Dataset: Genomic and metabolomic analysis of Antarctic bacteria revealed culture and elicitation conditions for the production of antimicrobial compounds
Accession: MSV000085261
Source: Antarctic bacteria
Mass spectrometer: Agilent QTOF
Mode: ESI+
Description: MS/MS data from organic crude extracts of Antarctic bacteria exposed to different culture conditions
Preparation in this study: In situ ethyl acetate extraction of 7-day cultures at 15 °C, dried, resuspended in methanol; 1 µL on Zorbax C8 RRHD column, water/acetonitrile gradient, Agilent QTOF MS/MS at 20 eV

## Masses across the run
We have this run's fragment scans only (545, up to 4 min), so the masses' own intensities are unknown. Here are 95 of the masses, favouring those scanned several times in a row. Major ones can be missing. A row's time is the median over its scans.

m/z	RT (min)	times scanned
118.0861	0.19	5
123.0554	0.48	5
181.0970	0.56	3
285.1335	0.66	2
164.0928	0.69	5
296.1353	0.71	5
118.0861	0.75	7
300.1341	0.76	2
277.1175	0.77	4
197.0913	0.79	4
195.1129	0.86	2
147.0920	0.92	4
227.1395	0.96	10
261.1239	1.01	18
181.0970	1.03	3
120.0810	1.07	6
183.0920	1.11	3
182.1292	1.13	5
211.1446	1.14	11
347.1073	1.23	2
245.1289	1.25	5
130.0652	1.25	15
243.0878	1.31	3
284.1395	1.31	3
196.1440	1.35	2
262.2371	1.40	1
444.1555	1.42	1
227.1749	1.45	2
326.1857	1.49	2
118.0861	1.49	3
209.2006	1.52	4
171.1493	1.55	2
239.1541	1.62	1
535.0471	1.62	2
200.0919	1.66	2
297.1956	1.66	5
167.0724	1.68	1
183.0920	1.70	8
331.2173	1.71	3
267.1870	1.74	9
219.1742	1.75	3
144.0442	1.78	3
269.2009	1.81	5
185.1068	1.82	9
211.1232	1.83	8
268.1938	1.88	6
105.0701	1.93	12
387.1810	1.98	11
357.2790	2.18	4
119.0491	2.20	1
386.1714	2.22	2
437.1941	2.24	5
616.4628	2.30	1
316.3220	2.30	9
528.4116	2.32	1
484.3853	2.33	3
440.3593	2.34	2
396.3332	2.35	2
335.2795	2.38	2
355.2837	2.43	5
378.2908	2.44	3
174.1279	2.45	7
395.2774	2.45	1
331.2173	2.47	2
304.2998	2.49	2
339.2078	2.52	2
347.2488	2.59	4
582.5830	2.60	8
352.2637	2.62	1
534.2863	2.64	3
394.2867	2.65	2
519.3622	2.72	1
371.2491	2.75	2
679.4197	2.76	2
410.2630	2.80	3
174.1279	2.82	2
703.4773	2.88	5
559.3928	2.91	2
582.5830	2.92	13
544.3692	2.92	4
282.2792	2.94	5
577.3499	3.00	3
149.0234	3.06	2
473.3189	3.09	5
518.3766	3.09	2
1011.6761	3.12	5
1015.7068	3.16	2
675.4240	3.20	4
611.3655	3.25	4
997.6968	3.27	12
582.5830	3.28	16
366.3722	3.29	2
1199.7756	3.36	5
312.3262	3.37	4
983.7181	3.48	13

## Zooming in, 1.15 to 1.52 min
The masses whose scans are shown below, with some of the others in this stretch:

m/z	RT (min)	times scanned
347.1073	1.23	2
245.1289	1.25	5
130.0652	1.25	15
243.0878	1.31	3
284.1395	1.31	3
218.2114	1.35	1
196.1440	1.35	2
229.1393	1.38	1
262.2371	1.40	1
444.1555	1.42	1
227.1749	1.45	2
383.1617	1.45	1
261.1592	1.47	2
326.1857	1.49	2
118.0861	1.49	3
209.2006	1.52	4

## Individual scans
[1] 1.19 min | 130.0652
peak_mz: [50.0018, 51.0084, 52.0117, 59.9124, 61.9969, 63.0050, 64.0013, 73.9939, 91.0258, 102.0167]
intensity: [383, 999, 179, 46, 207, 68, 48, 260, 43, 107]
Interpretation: Ion formula C9H8N+; adduct and structure open. This scan alone may not settle the call. Some main peaks are unassigned, so the spectrum may be mixed.

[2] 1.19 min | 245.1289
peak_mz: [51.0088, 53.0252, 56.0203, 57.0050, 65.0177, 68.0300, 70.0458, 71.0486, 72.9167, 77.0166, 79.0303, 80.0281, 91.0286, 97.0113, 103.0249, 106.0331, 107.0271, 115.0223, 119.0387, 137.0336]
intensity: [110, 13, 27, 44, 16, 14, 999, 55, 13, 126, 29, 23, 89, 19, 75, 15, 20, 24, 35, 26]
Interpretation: Tentative composition C14H17N2O2+. This scan alone may not settle the call. Some main peaks are unassigned, so the spectrum may be mixed.

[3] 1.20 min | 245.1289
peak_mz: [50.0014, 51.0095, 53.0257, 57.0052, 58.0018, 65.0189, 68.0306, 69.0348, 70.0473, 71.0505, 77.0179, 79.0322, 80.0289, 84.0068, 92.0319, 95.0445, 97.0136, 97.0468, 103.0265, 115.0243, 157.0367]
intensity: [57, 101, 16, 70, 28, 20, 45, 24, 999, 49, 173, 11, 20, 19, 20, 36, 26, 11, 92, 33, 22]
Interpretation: Tentative composition C14H17N2O2+. This scan alone may not settle the call. Some main peaks are unassigned, so the spectrum may be mixed.

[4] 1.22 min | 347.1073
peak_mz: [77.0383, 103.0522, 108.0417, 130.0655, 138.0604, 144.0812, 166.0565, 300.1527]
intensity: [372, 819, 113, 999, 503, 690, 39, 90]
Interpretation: Small ions: 144.0812 C10H10N+, 130.0655 C9H8N+.

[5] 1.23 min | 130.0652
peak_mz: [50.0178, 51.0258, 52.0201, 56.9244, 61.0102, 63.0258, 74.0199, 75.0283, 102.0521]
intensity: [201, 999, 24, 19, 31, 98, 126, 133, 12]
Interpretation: Ion formula C9H8N+; adduct and structure open. This scan alone may not settle the call. Some main peaks are unassigned, so the spectrum may be mixed.

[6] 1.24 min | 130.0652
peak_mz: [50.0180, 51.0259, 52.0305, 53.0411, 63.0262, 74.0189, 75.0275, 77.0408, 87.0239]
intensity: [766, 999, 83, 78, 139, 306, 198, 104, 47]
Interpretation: Ion formula C9H8N+; adduct and structure open. This scan alone may not settle the call. Some main peaks are unassigned, so the spectrum may be mixed.

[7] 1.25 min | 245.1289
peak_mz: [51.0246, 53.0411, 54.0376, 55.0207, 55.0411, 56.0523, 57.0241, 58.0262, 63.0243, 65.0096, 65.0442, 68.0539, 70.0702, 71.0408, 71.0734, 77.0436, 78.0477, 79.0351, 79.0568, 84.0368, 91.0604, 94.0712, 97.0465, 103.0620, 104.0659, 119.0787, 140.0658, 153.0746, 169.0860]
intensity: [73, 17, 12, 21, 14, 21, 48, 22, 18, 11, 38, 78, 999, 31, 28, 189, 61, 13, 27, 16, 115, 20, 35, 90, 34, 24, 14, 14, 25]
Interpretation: Likely formula C14H16N2O2 ([M+H]+, ion C14H17N2O2+). Some main peaks are unassigned, so the spectrum may be mixed.

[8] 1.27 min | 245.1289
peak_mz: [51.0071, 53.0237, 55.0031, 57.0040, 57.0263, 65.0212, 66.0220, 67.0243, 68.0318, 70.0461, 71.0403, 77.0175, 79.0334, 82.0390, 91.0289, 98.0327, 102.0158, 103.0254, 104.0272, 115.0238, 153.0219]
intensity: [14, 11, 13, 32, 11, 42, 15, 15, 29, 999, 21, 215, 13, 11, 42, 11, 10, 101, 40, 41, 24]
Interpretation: Tentative composition C14H17N2O2+. This scan alone may not settle the call. Some main peaks are unassigned, so the spectrum may be mixed.

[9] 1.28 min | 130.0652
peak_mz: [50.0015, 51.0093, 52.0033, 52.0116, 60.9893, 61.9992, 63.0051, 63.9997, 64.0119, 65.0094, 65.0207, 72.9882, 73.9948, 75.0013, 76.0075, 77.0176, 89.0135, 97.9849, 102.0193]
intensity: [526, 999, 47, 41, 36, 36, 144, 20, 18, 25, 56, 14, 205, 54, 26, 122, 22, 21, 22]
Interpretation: Likely Quinoline, c1ccc2ncccc2c1 (C9H7N, [M+H]+). (p = 0.74).
Chance of each structure for C9H7N [M+H]+:
- Quinoline, c1ccc2ncccc2c1: 0.74
- Isoquinoline, c1ccc2cnccc2c1: 0.06
- other: 0.20
Peak formulas, by exact mass:
- 50.0015 C3N+ (C6H8 lost)

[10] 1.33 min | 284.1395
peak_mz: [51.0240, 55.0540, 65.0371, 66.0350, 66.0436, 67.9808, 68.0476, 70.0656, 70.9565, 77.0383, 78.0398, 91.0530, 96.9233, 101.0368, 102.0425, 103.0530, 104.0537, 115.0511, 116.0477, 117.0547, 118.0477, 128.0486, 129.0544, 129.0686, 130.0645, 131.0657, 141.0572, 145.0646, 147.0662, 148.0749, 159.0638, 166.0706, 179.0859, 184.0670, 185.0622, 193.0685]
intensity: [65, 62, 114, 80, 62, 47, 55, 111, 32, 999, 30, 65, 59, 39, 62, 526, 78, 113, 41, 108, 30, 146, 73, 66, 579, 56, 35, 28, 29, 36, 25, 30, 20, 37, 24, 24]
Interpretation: [M+H]+ of C16H17N3O2; probably cyclo(L-Trp-L-Pro), O=C1NC(Cc2c[nH]c3ccccc23)C(=O)N2CCCC12 or a near isomer. (p = 0.79).
Peak formulas, by exact mass:
- 51.0240 C4H3+
- 55.0540 C4H7+
- 65.0371 C5H5+
- 66.0350 C4H4N+
- 68.0476 C4H6N+
- 70.0656 C4H8N+
- 77.0383 C6H5+
- 91.0530 C7H7+ (C9H11N3O2 lost)
- 103.0530 C8H7+ (C8H11N3O2 lost)
- 115.0511 C4H7N2O2+ (C12H11N lost)
- 116.0477 C8H6N+ (C8H12N2O2 lost)
- 128.0486 C9H6N+ (C7H12N2O2 lost)
- 129.0686 C10H9+ (C6H9N3O2 lost)
- 130.0645 C9H8N+ (C7H10N2O2 lost)

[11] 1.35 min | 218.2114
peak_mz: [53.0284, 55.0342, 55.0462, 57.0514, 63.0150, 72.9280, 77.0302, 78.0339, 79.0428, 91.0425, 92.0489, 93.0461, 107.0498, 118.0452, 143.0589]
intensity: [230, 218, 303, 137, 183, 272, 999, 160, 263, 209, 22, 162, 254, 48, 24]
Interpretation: Tentative composition C12H28NO2+. This scan alone may not settle the call. Some main peaks are unassigned, so the spectrum may be mixed.

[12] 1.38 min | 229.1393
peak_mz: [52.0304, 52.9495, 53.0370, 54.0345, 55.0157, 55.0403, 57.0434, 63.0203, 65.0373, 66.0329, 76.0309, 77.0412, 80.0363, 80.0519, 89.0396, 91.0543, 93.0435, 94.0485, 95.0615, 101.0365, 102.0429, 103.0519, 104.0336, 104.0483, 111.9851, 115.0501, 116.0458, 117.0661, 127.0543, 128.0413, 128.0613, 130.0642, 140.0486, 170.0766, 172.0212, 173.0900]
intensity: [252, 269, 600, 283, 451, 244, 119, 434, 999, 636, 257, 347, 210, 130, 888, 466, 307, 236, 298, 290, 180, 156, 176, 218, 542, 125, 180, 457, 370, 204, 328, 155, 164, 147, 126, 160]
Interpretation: Small ions: 95.0615 C5H7N2+, 57.0434 C2H5N2+, 54.0345 C3H4N+.

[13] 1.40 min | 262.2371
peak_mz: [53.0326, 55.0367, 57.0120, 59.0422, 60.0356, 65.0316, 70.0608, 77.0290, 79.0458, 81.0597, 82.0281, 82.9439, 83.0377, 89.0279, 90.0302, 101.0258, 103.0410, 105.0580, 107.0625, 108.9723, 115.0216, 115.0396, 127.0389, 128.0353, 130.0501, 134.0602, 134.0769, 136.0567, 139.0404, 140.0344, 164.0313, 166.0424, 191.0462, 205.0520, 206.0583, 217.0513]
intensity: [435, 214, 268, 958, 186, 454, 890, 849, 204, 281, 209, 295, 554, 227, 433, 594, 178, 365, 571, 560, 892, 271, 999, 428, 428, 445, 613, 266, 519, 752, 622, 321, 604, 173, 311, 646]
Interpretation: Ion formula C14H32NO3+; adduct and structure open. This scan alone may not settle the call. Some main peaks are unassigned, so the spectrum may be mixed.

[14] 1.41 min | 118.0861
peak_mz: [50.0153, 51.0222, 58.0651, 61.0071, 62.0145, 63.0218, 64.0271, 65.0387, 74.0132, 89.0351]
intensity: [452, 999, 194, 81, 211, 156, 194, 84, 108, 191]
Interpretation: Tentative composition C5H12NO2+. (p = 0.67). Class: Carboxylic acids and derivatives.
Peak formulas, by exact mass:
- 51.0222 C4H3+
- 58.0651 C3H8N+ (C2H4O2 lost)
- 65.0387 C5H5+ (2 H2O + NH3 lost)

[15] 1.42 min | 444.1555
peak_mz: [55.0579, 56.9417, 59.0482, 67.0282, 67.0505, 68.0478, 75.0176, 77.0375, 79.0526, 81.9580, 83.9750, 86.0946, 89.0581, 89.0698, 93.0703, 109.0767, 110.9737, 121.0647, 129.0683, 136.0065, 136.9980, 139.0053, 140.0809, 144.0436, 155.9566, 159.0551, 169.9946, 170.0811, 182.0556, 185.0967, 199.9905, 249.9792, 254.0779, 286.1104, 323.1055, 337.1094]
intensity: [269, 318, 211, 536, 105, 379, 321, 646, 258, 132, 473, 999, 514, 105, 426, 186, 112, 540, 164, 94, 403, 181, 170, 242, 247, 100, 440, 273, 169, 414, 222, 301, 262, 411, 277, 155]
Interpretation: Candidate ion formulas, none certain: C22H26N3O5S+ 0.19. Small ions: 109.0767 C6H9N2+, 93.0703 C7H9+, 89.0698 C3H9N2O+, 89.0581 C4H9O2+, 86.0946 C5H12N+, 67.0282 C3H3N2+, 59.0482 C3H7O+.

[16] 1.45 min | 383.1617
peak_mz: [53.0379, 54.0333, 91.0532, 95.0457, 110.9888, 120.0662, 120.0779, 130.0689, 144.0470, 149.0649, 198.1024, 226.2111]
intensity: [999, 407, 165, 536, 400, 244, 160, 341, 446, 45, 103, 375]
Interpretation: Candidate ion formulas, none certain: C18H27N2O5S+ 0.18. Small ions: 54.0333 C3H4N+.

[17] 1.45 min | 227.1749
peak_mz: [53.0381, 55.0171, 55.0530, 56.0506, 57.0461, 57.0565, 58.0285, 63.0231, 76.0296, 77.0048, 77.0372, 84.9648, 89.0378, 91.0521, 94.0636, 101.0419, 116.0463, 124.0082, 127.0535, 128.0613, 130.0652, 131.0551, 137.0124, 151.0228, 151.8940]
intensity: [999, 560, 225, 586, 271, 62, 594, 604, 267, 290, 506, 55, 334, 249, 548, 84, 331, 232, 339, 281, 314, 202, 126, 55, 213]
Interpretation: Likely formula C12H22N2O2 ([M+H]+, ion C12H23N2O2+). This scan alone may not settle the call. (p = 0.71).
Chance of each structure for C12H22N2O2 [M+H]+:
- 1-N,2-N-bis(prop-2-enoxy)cyclohexane-1,2-diamine, C=CCONC1CCCCC1NOCC=C: 0.27
- 1-(2-aminoethylamino)-2-cyclooct-2-yn-1-yloxyethanol, NCCNC(O)COC1C#CCCCCC1: 0.03
- other: 0.70
Peak formulas, by exact mass:
- 53.0381 C4H5+ (C8H18N2O2 lost)
- 55.0171 C3H3O+ (C9H20N2O lost)
- 55.0530 C4H7+ (C8H16N2O2 lost)
- 56.0506 C3H6N+ (C9H17NO2 lost)
- 57.0461 C2H5N2+ (C10H18O2 lost)
- 58.0285 C2H4NO+ (C10H19NO lost)
- 63.0231 C5H3+
- 77.0372 C6H5+
- 89.0378 C7H5+
- 94.0636 C6H8N+ (C6H15NO2 lost)

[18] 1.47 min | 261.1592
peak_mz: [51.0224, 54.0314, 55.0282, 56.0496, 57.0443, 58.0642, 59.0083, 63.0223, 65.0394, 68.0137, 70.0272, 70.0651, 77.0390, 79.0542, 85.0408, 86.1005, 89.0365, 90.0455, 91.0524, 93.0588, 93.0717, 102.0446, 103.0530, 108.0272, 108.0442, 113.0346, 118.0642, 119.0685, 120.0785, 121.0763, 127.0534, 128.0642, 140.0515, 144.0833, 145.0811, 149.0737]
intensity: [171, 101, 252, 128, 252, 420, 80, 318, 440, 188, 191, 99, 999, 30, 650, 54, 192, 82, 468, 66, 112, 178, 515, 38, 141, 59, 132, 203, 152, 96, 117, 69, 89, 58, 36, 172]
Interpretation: Likely formula C15H20N2O2 ([M+H]+, ion C15H21N2O2+). This scan alone may not settle the call. (p = 0.73).
Peak formulas, by exact mass:
- 51.0224 C4H3+
- 55.0282 C2H3N2+
- 56.0496 C3H6N+
- 57.0443 C2H5N2+
- 58.0642 C3H8N+
- 63.0223 C5H3+ (C10H18N2O2 lost)
- 65.0394 C5H5+ (C10H16N2O2 lost)
- 68.0137 C3H2NO+ (C12H19NO lost)
- 70.0272 C3H4NO+ (C12H17NO lost)
- 70.0651 C4H8N+ (C11H13NO2 lost)
- 77.0390 C6H5+ (C9H16N2O2 lost)
- 85.0408 C3H5N2O+ (C12H16O lost)
- 91.0524 C7H7+ (C8H14N2O2 lost)
- 103.0530 C8H7+ (C7H14N2O2 lost)
- 108.0442 C6H6NO+ (C9H15NO lost)
- 113.0346 C4H5N2O2+ (C11H16 lost)
- 118.0642 C8H8N+ (C7H13NO2 lost)
- 121.0763 C7H9N2+ (C8H12O2 lost)
- 127.0534 C10H7+ (C5H14N2O2 lost)

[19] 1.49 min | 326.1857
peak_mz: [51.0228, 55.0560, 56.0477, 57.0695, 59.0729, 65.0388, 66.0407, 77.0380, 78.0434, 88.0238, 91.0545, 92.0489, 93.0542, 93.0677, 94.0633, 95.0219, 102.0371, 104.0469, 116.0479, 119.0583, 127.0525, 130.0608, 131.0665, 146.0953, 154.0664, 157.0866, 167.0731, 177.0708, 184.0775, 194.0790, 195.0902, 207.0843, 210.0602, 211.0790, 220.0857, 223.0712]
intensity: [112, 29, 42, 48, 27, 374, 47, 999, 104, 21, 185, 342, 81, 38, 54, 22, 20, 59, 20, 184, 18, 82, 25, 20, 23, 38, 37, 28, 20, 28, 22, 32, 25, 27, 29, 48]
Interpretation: Likely formula C19H23N3O2 ([M+H]+, ion C19H24N3O2+). (p = 0.86).
Peak formulas, by exact mass:
- 51.0228 C4H3+
- 56.0477 C3H6N+
- 57.0695 C4H9+
- 65.0388 C5H5+
- 77.0380 C6H5+
- 91.0545 C7H7+
- 92.0489 C6H6N+
- 94.0633 C6H8N+
- 130.0608 C4H8N3O2+ (C15H16 lost)

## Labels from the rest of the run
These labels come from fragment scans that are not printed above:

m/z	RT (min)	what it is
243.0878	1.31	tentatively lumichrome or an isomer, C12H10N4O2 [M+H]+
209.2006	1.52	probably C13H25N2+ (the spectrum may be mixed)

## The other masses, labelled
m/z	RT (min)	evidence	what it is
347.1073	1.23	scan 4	unassigned
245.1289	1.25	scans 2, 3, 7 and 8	probably C14H16N2O2 [M+H]+ (the spectrum may be mixed)
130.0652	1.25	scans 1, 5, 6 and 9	likely Quinoline, C9H7N [M+H]+
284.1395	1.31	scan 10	likely cyclo(L-Trp-L-Pro) or an isomer, C16H17N3O2 [M+H]+
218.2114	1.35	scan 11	tentatively C12H28NO2+ (the spectrum may be mixed)
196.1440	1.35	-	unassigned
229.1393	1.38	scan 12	unassigned
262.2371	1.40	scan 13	probably C14H32NO3+ (the spectrum may be mixed)
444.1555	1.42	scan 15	unassigned
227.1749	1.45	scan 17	probably C12H22N2O2 [M+H]+
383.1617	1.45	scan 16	unassigned
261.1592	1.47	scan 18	probably C15H20N2O2 [M+H]+
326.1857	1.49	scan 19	probably C19H23N3O2 [M+H]+
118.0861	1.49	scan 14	tentatively C5H12NO2+